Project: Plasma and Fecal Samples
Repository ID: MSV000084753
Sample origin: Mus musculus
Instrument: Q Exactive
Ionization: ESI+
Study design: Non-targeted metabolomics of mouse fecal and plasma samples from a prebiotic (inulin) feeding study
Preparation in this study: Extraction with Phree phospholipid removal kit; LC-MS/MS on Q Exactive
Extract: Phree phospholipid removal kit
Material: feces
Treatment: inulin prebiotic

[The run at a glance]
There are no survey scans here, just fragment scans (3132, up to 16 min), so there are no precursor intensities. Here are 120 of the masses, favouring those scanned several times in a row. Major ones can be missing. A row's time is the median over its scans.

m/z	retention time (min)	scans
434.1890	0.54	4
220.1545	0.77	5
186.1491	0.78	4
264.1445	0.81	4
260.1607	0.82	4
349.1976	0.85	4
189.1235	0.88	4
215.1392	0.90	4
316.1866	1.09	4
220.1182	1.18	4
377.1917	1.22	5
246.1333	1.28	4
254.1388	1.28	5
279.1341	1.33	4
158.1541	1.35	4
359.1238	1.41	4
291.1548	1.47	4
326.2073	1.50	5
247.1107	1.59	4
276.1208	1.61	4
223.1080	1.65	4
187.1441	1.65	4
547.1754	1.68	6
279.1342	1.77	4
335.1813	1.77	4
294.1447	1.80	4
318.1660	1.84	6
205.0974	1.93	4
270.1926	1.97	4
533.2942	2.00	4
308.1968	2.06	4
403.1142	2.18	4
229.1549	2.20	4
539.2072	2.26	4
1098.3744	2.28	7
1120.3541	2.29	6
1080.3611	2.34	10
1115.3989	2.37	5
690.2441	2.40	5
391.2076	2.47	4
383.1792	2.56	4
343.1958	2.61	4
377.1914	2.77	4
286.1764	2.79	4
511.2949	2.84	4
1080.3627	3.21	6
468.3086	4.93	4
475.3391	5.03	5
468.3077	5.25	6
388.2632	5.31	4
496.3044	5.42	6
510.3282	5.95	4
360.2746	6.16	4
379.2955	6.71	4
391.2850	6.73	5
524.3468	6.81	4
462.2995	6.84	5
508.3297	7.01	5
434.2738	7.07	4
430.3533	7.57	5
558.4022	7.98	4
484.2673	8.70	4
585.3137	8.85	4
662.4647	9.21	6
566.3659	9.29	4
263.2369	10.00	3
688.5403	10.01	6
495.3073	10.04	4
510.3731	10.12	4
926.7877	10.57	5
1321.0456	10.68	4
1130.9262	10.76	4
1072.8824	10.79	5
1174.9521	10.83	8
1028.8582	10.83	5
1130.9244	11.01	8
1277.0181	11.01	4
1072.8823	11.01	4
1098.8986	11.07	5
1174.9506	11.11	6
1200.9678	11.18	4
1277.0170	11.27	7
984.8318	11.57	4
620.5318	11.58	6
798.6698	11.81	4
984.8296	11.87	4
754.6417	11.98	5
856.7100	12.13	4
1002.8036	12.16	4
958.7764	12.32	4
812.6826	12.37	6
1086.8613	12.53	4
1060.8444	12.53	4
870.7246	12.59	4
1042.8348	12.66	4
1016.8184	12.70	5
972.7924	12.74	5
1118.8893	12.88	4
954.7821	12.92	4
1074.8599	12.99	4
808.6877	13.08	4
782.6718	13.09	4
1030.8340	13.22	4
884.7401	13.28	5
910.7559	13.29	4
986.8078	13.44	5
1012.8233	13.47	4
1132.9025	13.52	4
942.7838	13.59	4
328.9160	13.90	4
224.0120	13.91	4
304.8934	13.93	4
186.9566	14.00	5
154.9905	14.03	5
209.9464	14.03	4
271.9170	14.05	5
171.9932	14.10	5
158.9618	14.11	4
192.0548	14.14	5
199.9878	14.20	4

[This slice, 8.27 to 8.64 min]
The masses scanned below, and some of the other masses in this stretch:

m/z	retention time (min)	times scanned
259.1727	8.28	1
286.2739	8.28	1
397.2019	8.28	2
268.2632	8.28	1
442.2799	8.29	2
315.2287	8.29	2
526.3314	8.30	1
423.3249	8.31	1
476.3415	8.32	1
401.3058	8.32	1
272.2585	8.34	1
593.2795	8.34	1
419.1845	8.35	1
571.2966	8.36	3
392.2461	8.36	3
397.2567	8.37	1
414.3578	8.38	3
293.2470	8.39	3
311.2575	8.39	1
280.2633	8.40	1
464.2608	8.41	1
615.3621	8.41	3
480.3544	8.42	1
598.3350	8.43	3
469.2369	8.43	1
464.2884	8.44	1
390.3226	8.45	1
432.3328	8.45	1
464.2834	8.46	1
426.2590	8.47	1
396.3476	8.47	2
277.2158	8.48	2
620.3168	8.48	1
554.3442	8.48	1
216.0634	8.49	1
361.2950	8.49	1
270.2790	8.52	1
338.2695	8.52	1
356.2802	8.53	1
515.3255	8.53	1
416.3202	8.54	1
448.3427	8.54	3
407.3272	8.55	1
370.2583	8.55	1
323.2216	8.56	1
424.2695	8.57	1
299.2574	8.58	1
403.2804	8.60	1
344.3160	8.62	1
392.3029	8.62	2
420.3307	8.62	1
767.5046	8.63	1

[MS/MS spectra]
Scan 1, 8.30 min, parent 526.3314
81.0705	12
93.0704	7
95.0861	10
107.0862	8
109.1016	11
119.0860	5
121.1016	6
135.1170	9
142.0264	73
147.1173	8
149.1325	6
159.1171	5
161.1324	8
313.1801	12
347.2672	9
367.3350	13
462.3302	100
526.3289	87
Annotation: Low-mass fragments fit 161.1324 C12H17+, 159.1171 C12H15+, 149.1325 C11H17+, 147.1173 C11H15+, 135.1170 C10H15+, 121.1016 C9H13+, 119.0860 C9H11+, 109.1016 C8H13+, 107.0862 C8H11+, 95.0861 C7H11+, 93.0704 C7H9+, 81.0705 C6H9+. Formula: undetermined. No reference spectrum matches.

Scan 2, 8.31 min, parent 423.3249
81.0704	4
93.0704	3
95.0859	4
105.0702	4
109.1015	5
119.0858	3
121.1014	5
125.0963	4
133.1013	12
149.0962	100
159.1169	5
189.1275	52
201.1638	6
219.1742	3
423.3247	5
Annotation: Composition C29H43O2+; not identified further. (p = 0.99).
Assigned peaks: m/z 423.3247 C29H43O2+ precursor; m/z 201.1638 C15H21+; m/z 189.1275 C13H17O+; m/z 159.1169 C12H15+; m/z 149.0962 C10H13O+; m/z 133.1013 C10H13+; m/z 121.1014 C9H13+; m/z 109.1015 C8H13+; m/z 95.0859 C7H11+

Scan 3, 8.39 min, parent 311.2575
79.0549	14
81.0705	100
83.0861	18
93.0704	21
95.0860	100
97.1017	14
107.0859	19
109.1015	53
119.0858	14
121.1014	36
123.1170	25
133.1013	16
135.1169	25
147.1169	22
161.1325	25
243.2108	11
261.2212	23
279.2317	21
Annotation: Composition C19H35O3+; not identified further. (p = 1.00).
Assigned peaks: m/z 279.2317 C18H31O2+ (loss of CH4O); m/z 261.2212 C18H29O+; m/z 243.2108 C18H27+; m/z 161.1325 C12H17+; m/z 147.1169 C11H15+; m/z 135.1169 C10H15+; m/z 133.1013 C10H13+; m/z 123.1170 C9H15+; m/z 121.1014 C9H13+; m/z 119.0858 C9H11+; m/z 109.1015 C8H13+; m/z 107.0859 C8H11+; m/z 97.1017 C7H13+; m/z 95.0860 C7H11+; m/z 93.0704 C7H9+; m/z 83.0861 C6H11+; m/z 81.0705 C6H9+; m/z 79.0549 C6H7+

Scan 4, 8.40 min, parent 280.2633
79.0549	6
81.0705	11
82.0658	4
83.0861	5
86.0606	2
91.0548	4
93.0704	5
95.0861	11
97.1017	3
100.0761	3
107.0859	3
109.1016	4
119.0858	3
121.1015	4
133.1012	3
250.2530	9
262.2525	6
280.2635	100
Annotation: Composition C18H34NO+; not identified further. (p = 0.98).
Assigned peaks: m/z 280.2635 C18H34NO+ precursor; m/z 262.2525 C18H32N+ (loss of H2O); m/z 250.2530 C17H32N+ (loss of CH2O); m/z 133.1012 C10H13+; m/z 121.1015 C9H13+; m/z 119.0858 C9H11+; m/z 109.1016 C8H13+; m/z 107.0859 C8H11+; m/z 100.0761 C5H10NO+; m/z 97.1017 C7H13+; m/z 95.0861 C7H11+; m/z 93.0704 C7H9+; m/z 91.0548 C7H7+; m/z 86.0606 C4H8NO+; m/z 83.0861 C6H11+; m/z 82.0658 C5H8N+; m/z 81.0705 C6H9+; m/z 79.0549 C6H7+

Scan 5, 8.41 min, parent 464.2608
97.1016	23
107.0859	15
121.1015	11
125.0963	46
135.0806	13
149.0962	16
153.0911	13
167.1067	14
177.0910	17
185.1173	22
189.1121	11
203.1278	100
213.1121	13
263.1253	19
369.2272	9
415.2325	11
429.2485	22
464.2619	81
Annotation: Low-mass fragments fit 149.0962 C10H13O+, 135.0806 C9H11O+, 125.0963 C8H13O+, 121.1015 C9H13+, 107.0859 C8H11+, 97.1016 C7H13+. Tentative formulas, best first: C23H39NNaO7+, score 0.13. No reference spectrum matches.

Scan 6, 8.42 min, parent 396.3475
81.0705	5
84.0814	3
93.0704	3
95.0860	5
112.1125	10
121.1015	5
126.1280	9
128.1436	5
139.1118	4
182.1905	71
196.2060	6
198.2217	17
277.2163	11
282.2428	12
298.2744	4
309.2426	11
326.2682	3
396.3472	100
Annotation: Tentative composition C24H46NO3+. (p = 0.53).
Assigned peaks: m/z 396.3472 C24H46NO3+ precursor; m/z 326.2682 C19H36NO3+ (loss of C5H10); m/z 309.2426 C19H33O3+ (loss of C5H13N); m/z 298.2744 C18H36NO2+ (loss of C6H10O); m/z 282.2428 C17H32NO2+; m/z 198.2217 C13H28N+; m/z 196.2060 C13H26N+; m/z 182.1905 C12H24N+; m/z 139.1118 C9H15O+; m/z 128.1436 C8H18N+; m/z 126.1280 C8H16N+; m/z 121.1015 C9H13+; m/z 112.1125 C7H14N+; m/z 95.0860 C7H11+; m/z 93.0704 C7H9+; m/z 81.0705 C6H9+

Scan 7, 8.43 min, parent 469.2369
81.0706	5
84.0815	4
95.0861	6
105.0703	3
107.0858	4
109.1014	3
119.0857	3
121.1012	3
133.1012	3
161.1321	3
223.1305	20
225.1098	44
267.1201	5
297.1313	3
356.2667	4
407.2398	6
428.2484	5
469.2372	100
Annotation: Low-mass fragments fit 161.1321 C12H17+, 133.1012 C10H13+, 121.1012 C9H13+, 119.0857 C9H11+, 109.1014 C8H13+, 107.0858 C8H11+, 105.0703 C8H9+, 95.0861 C7H11+, 84.0815 C5H10N+, 81.0706 C6H9+. Formula: undetermined. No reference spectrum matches.

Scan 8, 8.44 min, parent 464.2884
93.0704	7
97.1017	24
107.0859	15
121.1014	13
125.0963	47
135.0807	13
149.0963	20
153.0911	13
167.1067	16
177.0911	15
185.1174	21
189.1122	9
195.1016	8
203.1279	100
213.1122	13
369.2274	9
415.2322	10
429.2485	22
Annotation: Low-mass fragments fit 149.0963 C10H13O+, 135.0807 C9H11O+, 125.0963 C8H13O+, 121.1014 C9H13+, 107.0859 C8H11+, 97.1017 C7H13+, 93.0704 C7H9+. Formula: undetermined. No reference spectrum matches.

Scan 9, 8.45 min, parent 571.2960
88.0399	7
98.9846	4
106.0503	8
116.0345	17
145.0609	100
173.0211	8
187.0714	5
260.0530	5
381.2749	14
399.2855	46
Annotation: Tentative composition C24H48N2O11P+. (p = 0.66).
Assigned peaks: m/z 399.2855 C21H39N2O5+; m/z 381.2749 C21H37N2O4+; m/z 260.0530 C6H15NO8P+; m/z 187.0714 C7H11N2O4+; m/z 173.0211 C3H10O6P+; m/z 145.0609 C5H9N2O3+; m/z 116.0345 C4H6NO3+; m/z 106.0503 C3H8NO3+; m/z 98.9846 H4O4P+; m/z 88.0399 C3H6NO2+

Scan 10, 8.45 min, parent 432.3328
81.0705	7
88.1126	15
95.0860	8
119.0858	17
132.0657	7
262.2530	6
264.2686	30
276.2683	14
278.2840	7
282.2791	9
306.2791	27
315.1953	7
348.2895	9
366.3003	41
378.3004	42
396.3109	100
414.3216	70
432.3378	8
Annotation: Likely formula C23H45NO6 ([M+H]+, ion C23H46NO6+). (p = 0.78).
Assigned peaks: m/z 432.3378 C23H46NO6+ precursor; m/z 414.3216 C23H44NO5+ (loss of H2O); m/z 396.3109 C23H42NO4+ (loss of 2 H2O); m/z 378.3004 C23H40NO3+ (loss of 3 H2O); m/z 366.3003 C22H40NO3+; m/z 348.2895 C22H38NO2+; m/z 306.2791 C20H36NO+; m/z 282.2791 C18H36NO+; m/z 278.2840 C19H36N+; m/z 264.2686 C18H34N+; m/z 132.0657 C5H10NO3+; m/z 119.0858 C9H11+; m/z 95.0860 C7H11+; m/z 88.1126 C5H14N+; m/z 81.0705 C6H9+

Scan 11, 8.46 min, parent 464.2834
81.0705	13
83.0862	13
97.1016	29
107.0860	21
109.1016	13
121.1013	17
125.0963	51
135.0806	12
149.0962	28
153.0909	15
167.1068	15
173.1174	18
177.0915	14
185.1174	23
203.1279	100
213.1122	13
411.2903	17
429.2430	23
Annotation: Likely formula C22H38O9 ([M+NH4]+, ion C22H42NO9+). (p = 0.84).
Assigned peaks: m/z 213.1122 C11H17O4+; m/z 203.1279 C10H19O4+; m/z 185.1174 C10H17O3+; m/z 177.0915 C11H13O2+; m/z 173.1174 C9H17O3+; m/z 167.1068 C10H15O2+; m/z 153.0909 C9H13O2+; m/z 149.0962 C10H13O+; m/z 135.0806 C9H11O+; m/z 125.0963 C8H13O+; m/z 121.1013 C9H13+; m/z 109.1016 C8H13+; m/z 107.0860 C8H11+; m/z 97.1016 C7H13+; m/z 83.0862 C6H11+; m/z 81.0705 C6H9+

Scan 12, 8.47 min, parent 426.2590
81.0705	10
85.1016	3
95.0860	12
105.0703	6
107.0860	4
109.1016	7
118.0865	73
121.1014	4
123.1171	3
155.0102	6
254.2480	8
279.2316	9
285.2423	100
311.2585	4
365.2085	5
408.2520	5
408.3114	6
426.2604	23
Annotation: Tentative formulas, best first: C21H36N3O6+, score 0.86. The first would be C21H35N3O6 as [M+H]+. Under C21H36N3O6+: fragment formulas: 365.2085 C19H29N2O5+, 285.2423 C17H33O3+, 279.2316 C18H31O2+, 254.2480 C16H32NO+, 121.1014 C9H13+, 118.0865 C5H12NO2+, 109.1016 C8H13+, 105.0703 C8H9+, 95.0860 C7H11+, 81.0705 C6H9+. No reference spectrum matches.

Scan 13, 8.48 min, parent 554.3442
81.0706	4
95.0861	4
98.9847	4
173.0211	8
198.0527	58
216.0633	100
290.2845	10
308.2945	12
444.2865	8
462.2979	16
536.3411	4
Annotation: Tentative formulas, best first: C26H53NO9P+, score 0.39. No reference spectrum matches.

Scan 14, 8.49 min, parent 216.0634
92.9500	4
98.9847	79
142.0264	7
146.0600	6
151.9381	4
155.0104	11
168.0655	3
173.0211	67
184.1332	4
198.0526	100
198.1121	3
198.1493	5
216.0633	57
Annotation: [M+H]+ of C5H14NO6P; probably glycerol-3-phosphoethanolamine, NCCOP(=O)(O)OCC(O)CO or a near isomer. (p = 0.89).
Assigned peaks: m/z 216.0633 C5H15NO6P+ precursor; m/z 198.0526 C5H13NO5P+ (loss of H2O); m/z 173.0211 C3H10O6P+ (loss of C2H5N); m/z 155.0104 C3H8O5P+ (loss of C2H7NO); m/z 142.0264 C2H9NO4P+ (loss of C3H6O2); m/z 98.9847 H4O4P+
Chance of each structure for C5H14NO6P [M+H]+: glycerol-3-phosphoethanolamine, NCCOP(=O)(O)OCC(O)CO, p=0.45; other, p=0.55

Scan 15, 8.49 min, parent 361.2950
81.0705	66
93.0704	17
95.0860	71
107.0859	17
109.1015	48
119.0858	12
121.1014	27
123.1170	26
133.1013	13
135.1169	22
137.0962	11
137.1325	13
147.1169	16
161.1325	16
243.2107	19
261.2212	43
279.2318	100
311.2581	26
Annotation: Likely formula C20H40O5 ([M+H]+, ion C20H41O5+). (p = 0.99).
Assigned peaks: m/z 311.2581 C19H35O3+; m/z 279.2318 C18H31O2+; m/z 261.2212 C18H29O+; m/z 243.2107 C18H27+; m/z 161.1325 C12H17+; m/z 147.1169 C11H15+; m/z 137.1325 C10H17+; m/z 137.0962 C9H13O+; m/z 135.1169 C10H15+; m/z 133.1013 C10H13+; m/z 123.1170 C9H15+; m/z 121.1014 C9H13+; m/z 119.0858 C9H11+; m/z 109.1015 C8H13+; m/z 107.0859 C8H11+; m/z 95.0860 C7H11+; m/z 93.0704 C7H9+; m/z 81.0705 C6H9+

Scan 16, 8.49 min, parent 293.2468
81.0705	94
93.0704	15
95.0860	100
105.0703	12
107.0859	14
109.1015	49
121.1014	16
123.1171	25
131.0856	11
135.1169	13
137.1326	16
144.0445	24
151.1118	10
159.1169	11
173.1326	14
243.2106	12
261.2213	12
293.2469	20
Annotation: Composition C19H33O2+; not identified further. (p = 1.00).
Assigned peaks: m/z 293.2469 C19H33O2+ precursor; m/z 261.2213 C18H29O+ (loss of CH4O); m/z 243.2106 C18H27+; m/z 159.1169 C12H15+; m/z 151.1118 C10H15O+; m/z 137.1326 C10H17+; m/z 135.1169 C10H15+; m/z 131.0856 C10H11+; m/z 123.1171 C9H15+; m/z 121.1014 C9H13+; m/z 109.1015 C8H13+; m/z 107.0859 C8H11+; m/z 105.0703 C8H9+; m/z 95.0860 C7H11+; m/z 93.0704 C7H9+; m/z 81.0705 C6H9+

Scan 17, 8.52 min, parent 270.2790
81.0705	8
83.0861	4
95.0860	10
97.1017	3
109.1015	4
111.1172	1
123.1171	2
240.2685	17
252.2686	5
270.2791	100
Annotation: Composition C17H36NO+; not identified further. (p = 1.00).
Assigned peaks: m/z 270.2791 C17H36NO+ precursor; m/z 252.2686 C17H34N+ (loss of H2O); m/z 240.2685 C16H34N+ (loss of CH2O); m/z 123.1171 C9H15+; m/z 111.1172 C8H15+; m/z 109.1015 C8H13+; m/z 97.1017 C7H13+; m/z 95.0860 C7H11+; m/z 83.0861 C6H11+; m/z 81.0705 C6H9+

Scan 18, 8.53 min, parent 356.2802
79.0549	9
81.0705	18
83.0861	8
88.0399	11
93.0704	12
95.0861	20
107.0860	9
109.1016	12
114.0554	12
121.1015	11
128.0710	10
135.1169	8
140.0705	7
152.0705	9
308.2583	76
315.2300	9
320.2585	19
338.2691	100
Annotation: Likely formula C20H37NO4 ([M+H]+, ion C20H38NO4+). (p = 0.96).
Assigned peaks: m/z 338.2691 C20H36NO3+ (loss of H2O); m/z 320.2585 C20H34NO2+ (loss of 2 H2O); m/z 308.2583 C19H34NO2+ (loss of CH4O2); m/z 152.0705 C8H10NO2+; m/z 140.0705 C7H10NO2+; m/z 135.1169 C10H15+; m/z 128.0710 C6H10NO2+; m/z 121.1015 C9H13+; m/z 114.0554 C5H8NO2+; m/z 109.1016 C8H13+; m/z 107.0860 C8H11+; m/z 95.0861 C7H11+; m/z 93.0704 C7H9+; m/z 88.0399 C3H6NO2+; m/z 83.0861 C6H11+; m/z 81.0705 C6H9+; m/z 79.0549 C6H7+

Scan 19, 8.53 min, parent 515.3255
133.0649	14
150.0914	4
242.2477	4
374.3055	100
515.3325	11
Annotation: Tentative formulas, best first: C33H43N2O3+, score 0.09. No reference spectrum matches.

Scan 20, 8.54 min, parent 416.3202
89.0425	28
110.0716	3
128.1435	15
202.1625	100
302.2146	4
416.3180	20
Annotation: Tentative formulas, best first: C23H46NO3S+, score 0.64. The first would be C23H45NO3S as [M+H]+. Under C23H46NO3S+: peaks explained: 302.2146 C16H32NO2S+, 202.1625 C11H24NS+, 128.1435 C8H18N+, 89.0425 C4H9S+. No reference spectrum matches.

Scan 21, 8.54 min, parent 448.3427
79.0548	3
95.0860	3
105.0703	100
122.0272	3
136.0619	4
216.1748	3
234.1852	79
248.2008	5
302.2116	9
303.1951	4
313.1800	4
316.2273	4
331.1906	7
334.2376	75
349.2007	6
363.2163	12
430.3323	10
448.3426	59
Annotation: Level 4: C27H46NO4+.
Assigned peaks: m/z 448.3426 C27H46NO4+ precursor; m/z 430.3323 C27H44NO3+ (loss of H2O); m/z 334.2376 C20H32NO3+; m/z 316.2273 C20H30NO2+; m/z 302.2116 C19H28NO2+; m/z 248.2008 C16H26NO+; m/z 234.1852 C15H24NO+; m/z 105.0703 C8H9+

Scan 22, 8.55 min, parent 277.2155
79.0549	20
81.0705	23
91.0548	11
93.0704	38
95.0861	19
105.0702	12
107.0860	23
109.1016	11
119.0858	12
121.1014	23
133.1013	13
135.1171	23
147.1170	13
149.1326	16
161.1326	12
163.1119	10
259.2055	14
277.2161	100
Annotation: Composition C18H29O2+; not identified further. (p = 1.00).
Assigned peaks: m/z 277.2161 C18H29O2+ precursor; m/z 259.2055 C18H27O+ (loss of H2O); m/z 163.1119 C11H15O+; m/z 161.1326 C12H17+; m/z 149.1326 C11H17+; m/z 147.1170 C11H15+; m/z 135.1171 C10H15+; m/z 133.1013 C10H13+; m/z 121.1014 C9H13+; m/z 119.0858 C9H11+; m/z 109.1016 C8H13+; m/z 107.0860 C8H11+; m/z 105.0702 C8H9+; m/z 95.0861 C7H11+; m/z 93.0704 C7H9+; m/z 91.0548 C7H7+; m/z 81.0705 C6H9+; m/z 79.0549 C6H7+

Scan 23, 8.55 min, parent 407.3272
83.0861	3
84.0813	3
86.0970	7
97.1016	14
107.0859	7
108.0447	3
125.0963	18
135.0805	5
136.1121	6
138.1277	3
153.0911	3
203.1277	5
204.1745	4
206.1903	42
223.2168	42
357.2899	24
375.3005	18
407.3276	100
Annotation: Formula only (level 4): C24H42N2O3, [M+H]+.
Assigned peaks: m/z 407.3276 C24H43N2O3+ precursor; m/z 375.3005 C23H39N2O2+ (loss of CH4O); m/z 357.2899 C23H37N2O+; m/z 223.2168 C14H27N2+; m/z 206.1903 C14H24N+; m/z 204.1745 C14H22N+; m/z 153.0911 C9H13O2+; m/z 138.1277 C9H16N+; m/z 136.1121 C9H14N+; m/z 135.0805 C9H11O+; m/z 125.0963 C8H13O+; m/z 108.0447 C6H6NO+; m/z 107.0859 C8H11+; m/z 97.1016 C7H13+; m/z 86.0970 C5H12N+; m/z 84.0813 C5H10N+; m/z 83.0861 C6H11+

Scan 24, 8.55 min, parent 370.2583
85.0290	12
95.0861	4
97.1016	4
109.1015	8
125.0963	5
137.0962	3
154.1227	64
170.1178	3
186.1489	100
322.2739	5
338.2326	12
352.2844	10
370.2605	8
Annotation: Likely formula C20H35NO5 ([M+H]+, ion C20H36NO5+). (p = 0.96).
Assigned peaks: m/z 370.2605 C20H36NO5+ precursor; m/z 338.2326 C19H32NO4+ (loss of CH4O); m/z 186.1489 C10H20NO2+; m/z 154.1227 C9H16NO+; m/z 125.0963 C8H13O+; m/z 109.1015 C8H13+; m/z 85.0290 C4H5O2+
Chance of each structure for C20H35NO5 [M+H]+: COC(=O)CC1(CNC(=O)CCCCCCCCC(=O)O)CCCCC1 (in silico), p=0.12; other, p=0.88

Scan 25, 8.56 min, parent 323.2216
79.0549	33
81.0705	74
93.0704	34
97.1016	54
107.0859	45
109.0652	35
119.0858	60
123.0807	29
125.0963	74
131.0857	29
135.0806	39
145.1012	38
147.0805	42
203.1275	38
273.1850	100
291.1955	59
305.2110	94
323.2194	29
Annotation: Composition C19H31O4+; not identified further. (p = 1.00).
Assigned peaks: m/z 323.2194 C19H31O4+ precursor; m/z 305.2110 C19H29O3+ (loss of H2O); m/z 291.1955 C18H27O3+ (loss of CH4O); m/z 273.1850 C18H25O2+; m/z 203.1275 C10H19O4+; m/z 147.0805 C10H11O+; m/z 145.1012 C11H13+; m/z 135.0806 C9H11O+; m/z 131.0857 C10H11+; m/z 125.0963 C8H13O+; m/z 123.0807 C8H11O+; m/z 119.0858 C9H11+; m/z 109.0652 C7H9O+; m/z 107.0859 C8H11+; m/z 97.1016 C7H13+; m/z 93.0704 C7H9+; m/z 81.0705 C6H9+; m/z 79.0549 C6H7+

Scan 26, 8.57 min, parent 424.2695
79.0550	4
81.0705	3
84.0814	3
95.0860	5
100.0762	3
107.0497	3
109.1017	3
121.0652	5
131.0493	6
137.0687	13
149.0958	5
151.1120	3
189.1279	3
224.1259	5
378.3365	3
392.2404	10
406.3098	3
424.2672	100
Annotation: Low-mass fragments fit 151.1120 C10H15O+, 121.0652 C8H9O+, 109.1017 C8H13+, 107.0497 C7H7O+, 100.0762 C5H10NO+, 95.0860 C7H11+, 84.0814 C5H10N+, 81.0705 C6H9+, 79.0550 C6H7+. Commonly read as 84.0814 (lysine or pipecolate immonium), though other structures fit. Formula: undetermined. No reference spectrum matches.

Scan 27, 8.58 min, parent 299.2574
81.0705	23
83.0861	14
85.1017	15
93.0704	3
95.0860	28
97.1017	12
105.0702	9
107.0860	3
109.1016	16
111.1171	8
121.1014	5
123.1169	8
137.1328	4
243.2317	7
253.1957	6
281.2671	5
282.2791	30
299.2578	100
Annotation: Composition C18H35O3+; not identified further. (p = 1.00).
Assigned peaks: m/z 299.2578 C18H35O3+ precursor; m/z 243.2317 C15H31O2+ (loss of C3H4O); m/z 137.1328 C10H17+; m/z 123.1169 C9H15+; m/z 121.1014 C9H13+; m/z 111.1171 C8H15+; m/z 109.1016 C8H13+; m/z 107.0860 C8H11+; m/z 105.0702 C8H9+; m/z 97.1017 C7H13+; m/z 95.0860 C7H11+; m/z 93.0704 C7H9+; m/z 85.1017 C6H13+; m/z 83.0861 C6H11+; m/z 81.0705 C6H9+

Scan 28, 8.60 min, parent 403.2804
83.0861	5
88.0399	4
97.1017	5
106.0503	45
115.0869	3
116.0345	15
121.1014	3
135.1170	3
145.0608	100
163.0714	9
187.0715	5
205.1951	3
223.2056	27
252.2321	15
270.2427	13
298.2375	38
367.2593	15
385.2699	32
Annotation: Likely formula C20H38N2O6 ([M+H]+, ion C20H39N2O6+). (p = 0.99).
Assigned peaks: m/z 385.2699 C20H37N2O5+ (loss of H2O); m/z 367.2593 C20H35N2O4+ (loss of 2 H2O); m/z 298.2375 C17H32NO3+; m/z 270.2427 C16H32NO2+; m/z 252.2321 C16H30NO+; m/z 223.2056 C15H27O+; m/z 187.0715 C7H11N2O4+; m/z 163.0714 C5H11N2O4+; m/z 145.0608 C5H9N2O3+; m/z 116.0345 C4H6NO3+; m/z 106.0503 C3H8NO3+; m/z 97.1017 C7H13+; m/z 83.0861 C6H11+
Chance of each structure for C20H38N2O6 [M+H]+: CC(C)CCCCCCCCCC(O)CC(=O)NCC(=O)NC(CO)C(=O)O (in silico), p=0.12; CCCCCCCCCCCCC(O)CC(=O)NCC(=O)NC(CO)C(=O)O (in silico), p=0.06; other, p=0.82

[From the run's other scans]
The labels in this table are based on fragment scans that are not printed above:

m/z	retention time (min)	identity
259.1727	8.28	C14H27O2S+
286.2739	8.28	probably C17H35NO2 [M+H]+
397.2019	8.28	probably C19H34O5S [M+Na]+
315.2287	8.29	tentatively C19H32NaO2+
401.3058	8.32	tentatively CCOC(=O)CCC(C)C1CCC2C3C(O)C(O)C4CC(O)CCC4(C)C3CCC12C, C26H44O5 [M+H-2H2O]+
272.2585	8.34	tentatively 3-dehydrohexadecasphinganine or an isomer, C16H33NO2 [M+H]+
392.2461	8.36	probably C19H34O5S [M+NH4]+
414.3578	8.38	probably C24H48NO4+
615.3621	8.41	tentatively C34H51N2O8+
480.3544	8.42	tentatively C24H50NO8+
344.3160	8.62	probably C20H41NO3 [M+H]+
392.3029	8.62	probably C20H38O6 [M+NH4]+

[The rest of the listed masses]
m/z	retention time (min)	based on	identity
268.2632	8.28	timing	probably [M+H-H2O]+ of the molecule that gives 286.2739 (C17H35NO2)
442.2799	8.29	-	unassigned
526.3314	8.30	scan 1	unassigned
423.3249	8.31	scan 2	C29H43O2+
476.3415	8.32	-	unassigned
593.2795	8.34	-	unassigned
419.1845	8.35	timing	probably [M+2Na-H]+ of the molecule that gives 392.2461 (C19H34O5S)
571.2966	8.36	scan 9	tentatively C24H48N2O11P+
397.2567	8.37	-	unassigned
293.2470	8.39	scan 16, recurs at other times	C19H33O2+ (perhaps background, or a peak's tail)
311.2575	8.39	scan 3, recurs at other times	C19H35O3+ (perhaps background, or a peak's tail)
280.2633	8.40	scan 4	C18H34NO+
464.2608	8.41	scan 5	unassigned
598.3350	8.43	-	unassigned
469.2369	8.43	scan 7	unassigned
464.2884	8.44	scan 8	unassigned
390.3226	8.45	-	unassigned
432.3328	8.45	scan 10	probably C23H45NO6 [M+H]+
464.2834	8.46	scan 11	probably C22H38O9 [M+NH4]+
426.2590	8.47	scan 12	unassigned
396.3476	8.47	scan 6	tentatively C24H46NO3+
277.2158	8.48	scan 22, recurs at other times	C18H29O2+ (perhaps background, or a peak's tail)
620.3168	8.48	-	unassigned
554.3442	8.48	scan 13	unassigned
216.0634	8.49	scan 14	likely glycerol-3-phosphoethanolamine or an isomer, C5H14NO6P [M+H]+
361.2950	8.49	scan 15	probably C20H40O5 [M+H]+
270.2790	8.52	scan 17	C17H36NO+
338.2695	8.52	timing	probably [M+H-H2O]+ of the molecule that gives 356.2802 (C20H37NO4)
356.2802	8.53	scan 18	probably C20H37NO4 [M+H]+
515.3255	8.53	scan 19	unassigned
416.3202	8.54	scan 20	unassigned
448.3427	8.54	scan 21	C27H46NO4+
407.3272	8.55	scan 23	probably C24H42N2O3 [M+H]+
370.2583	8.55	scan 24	probably C20H35NO5 [M+H]+
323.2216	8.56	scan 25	C19H31O4+
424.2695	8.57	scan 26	unassigned
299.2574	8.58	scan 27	C18H35O3+
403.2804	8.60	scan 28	probably C20H38N2O6 [M+H]+
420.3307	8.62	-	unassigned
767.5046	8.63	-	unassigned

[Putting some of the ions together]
- At 8.28 min, 2 masses probably come from one molecule, C17H35NO2: 286.2739 [M+H]+ and 268.2632 [M+H-H2O]+.
- At 8.36 min, 2 masses probably come from one molecule, C19H34O5S: 392.2461 [M+NH4]+ and 419.1845 [M+2Na-H]+.
- At 8.53 min, 2 masses probably come from one molecule, C20H37NO4: 356.2802 [M+H]+ and 338.2695 [M+H-H2O]+.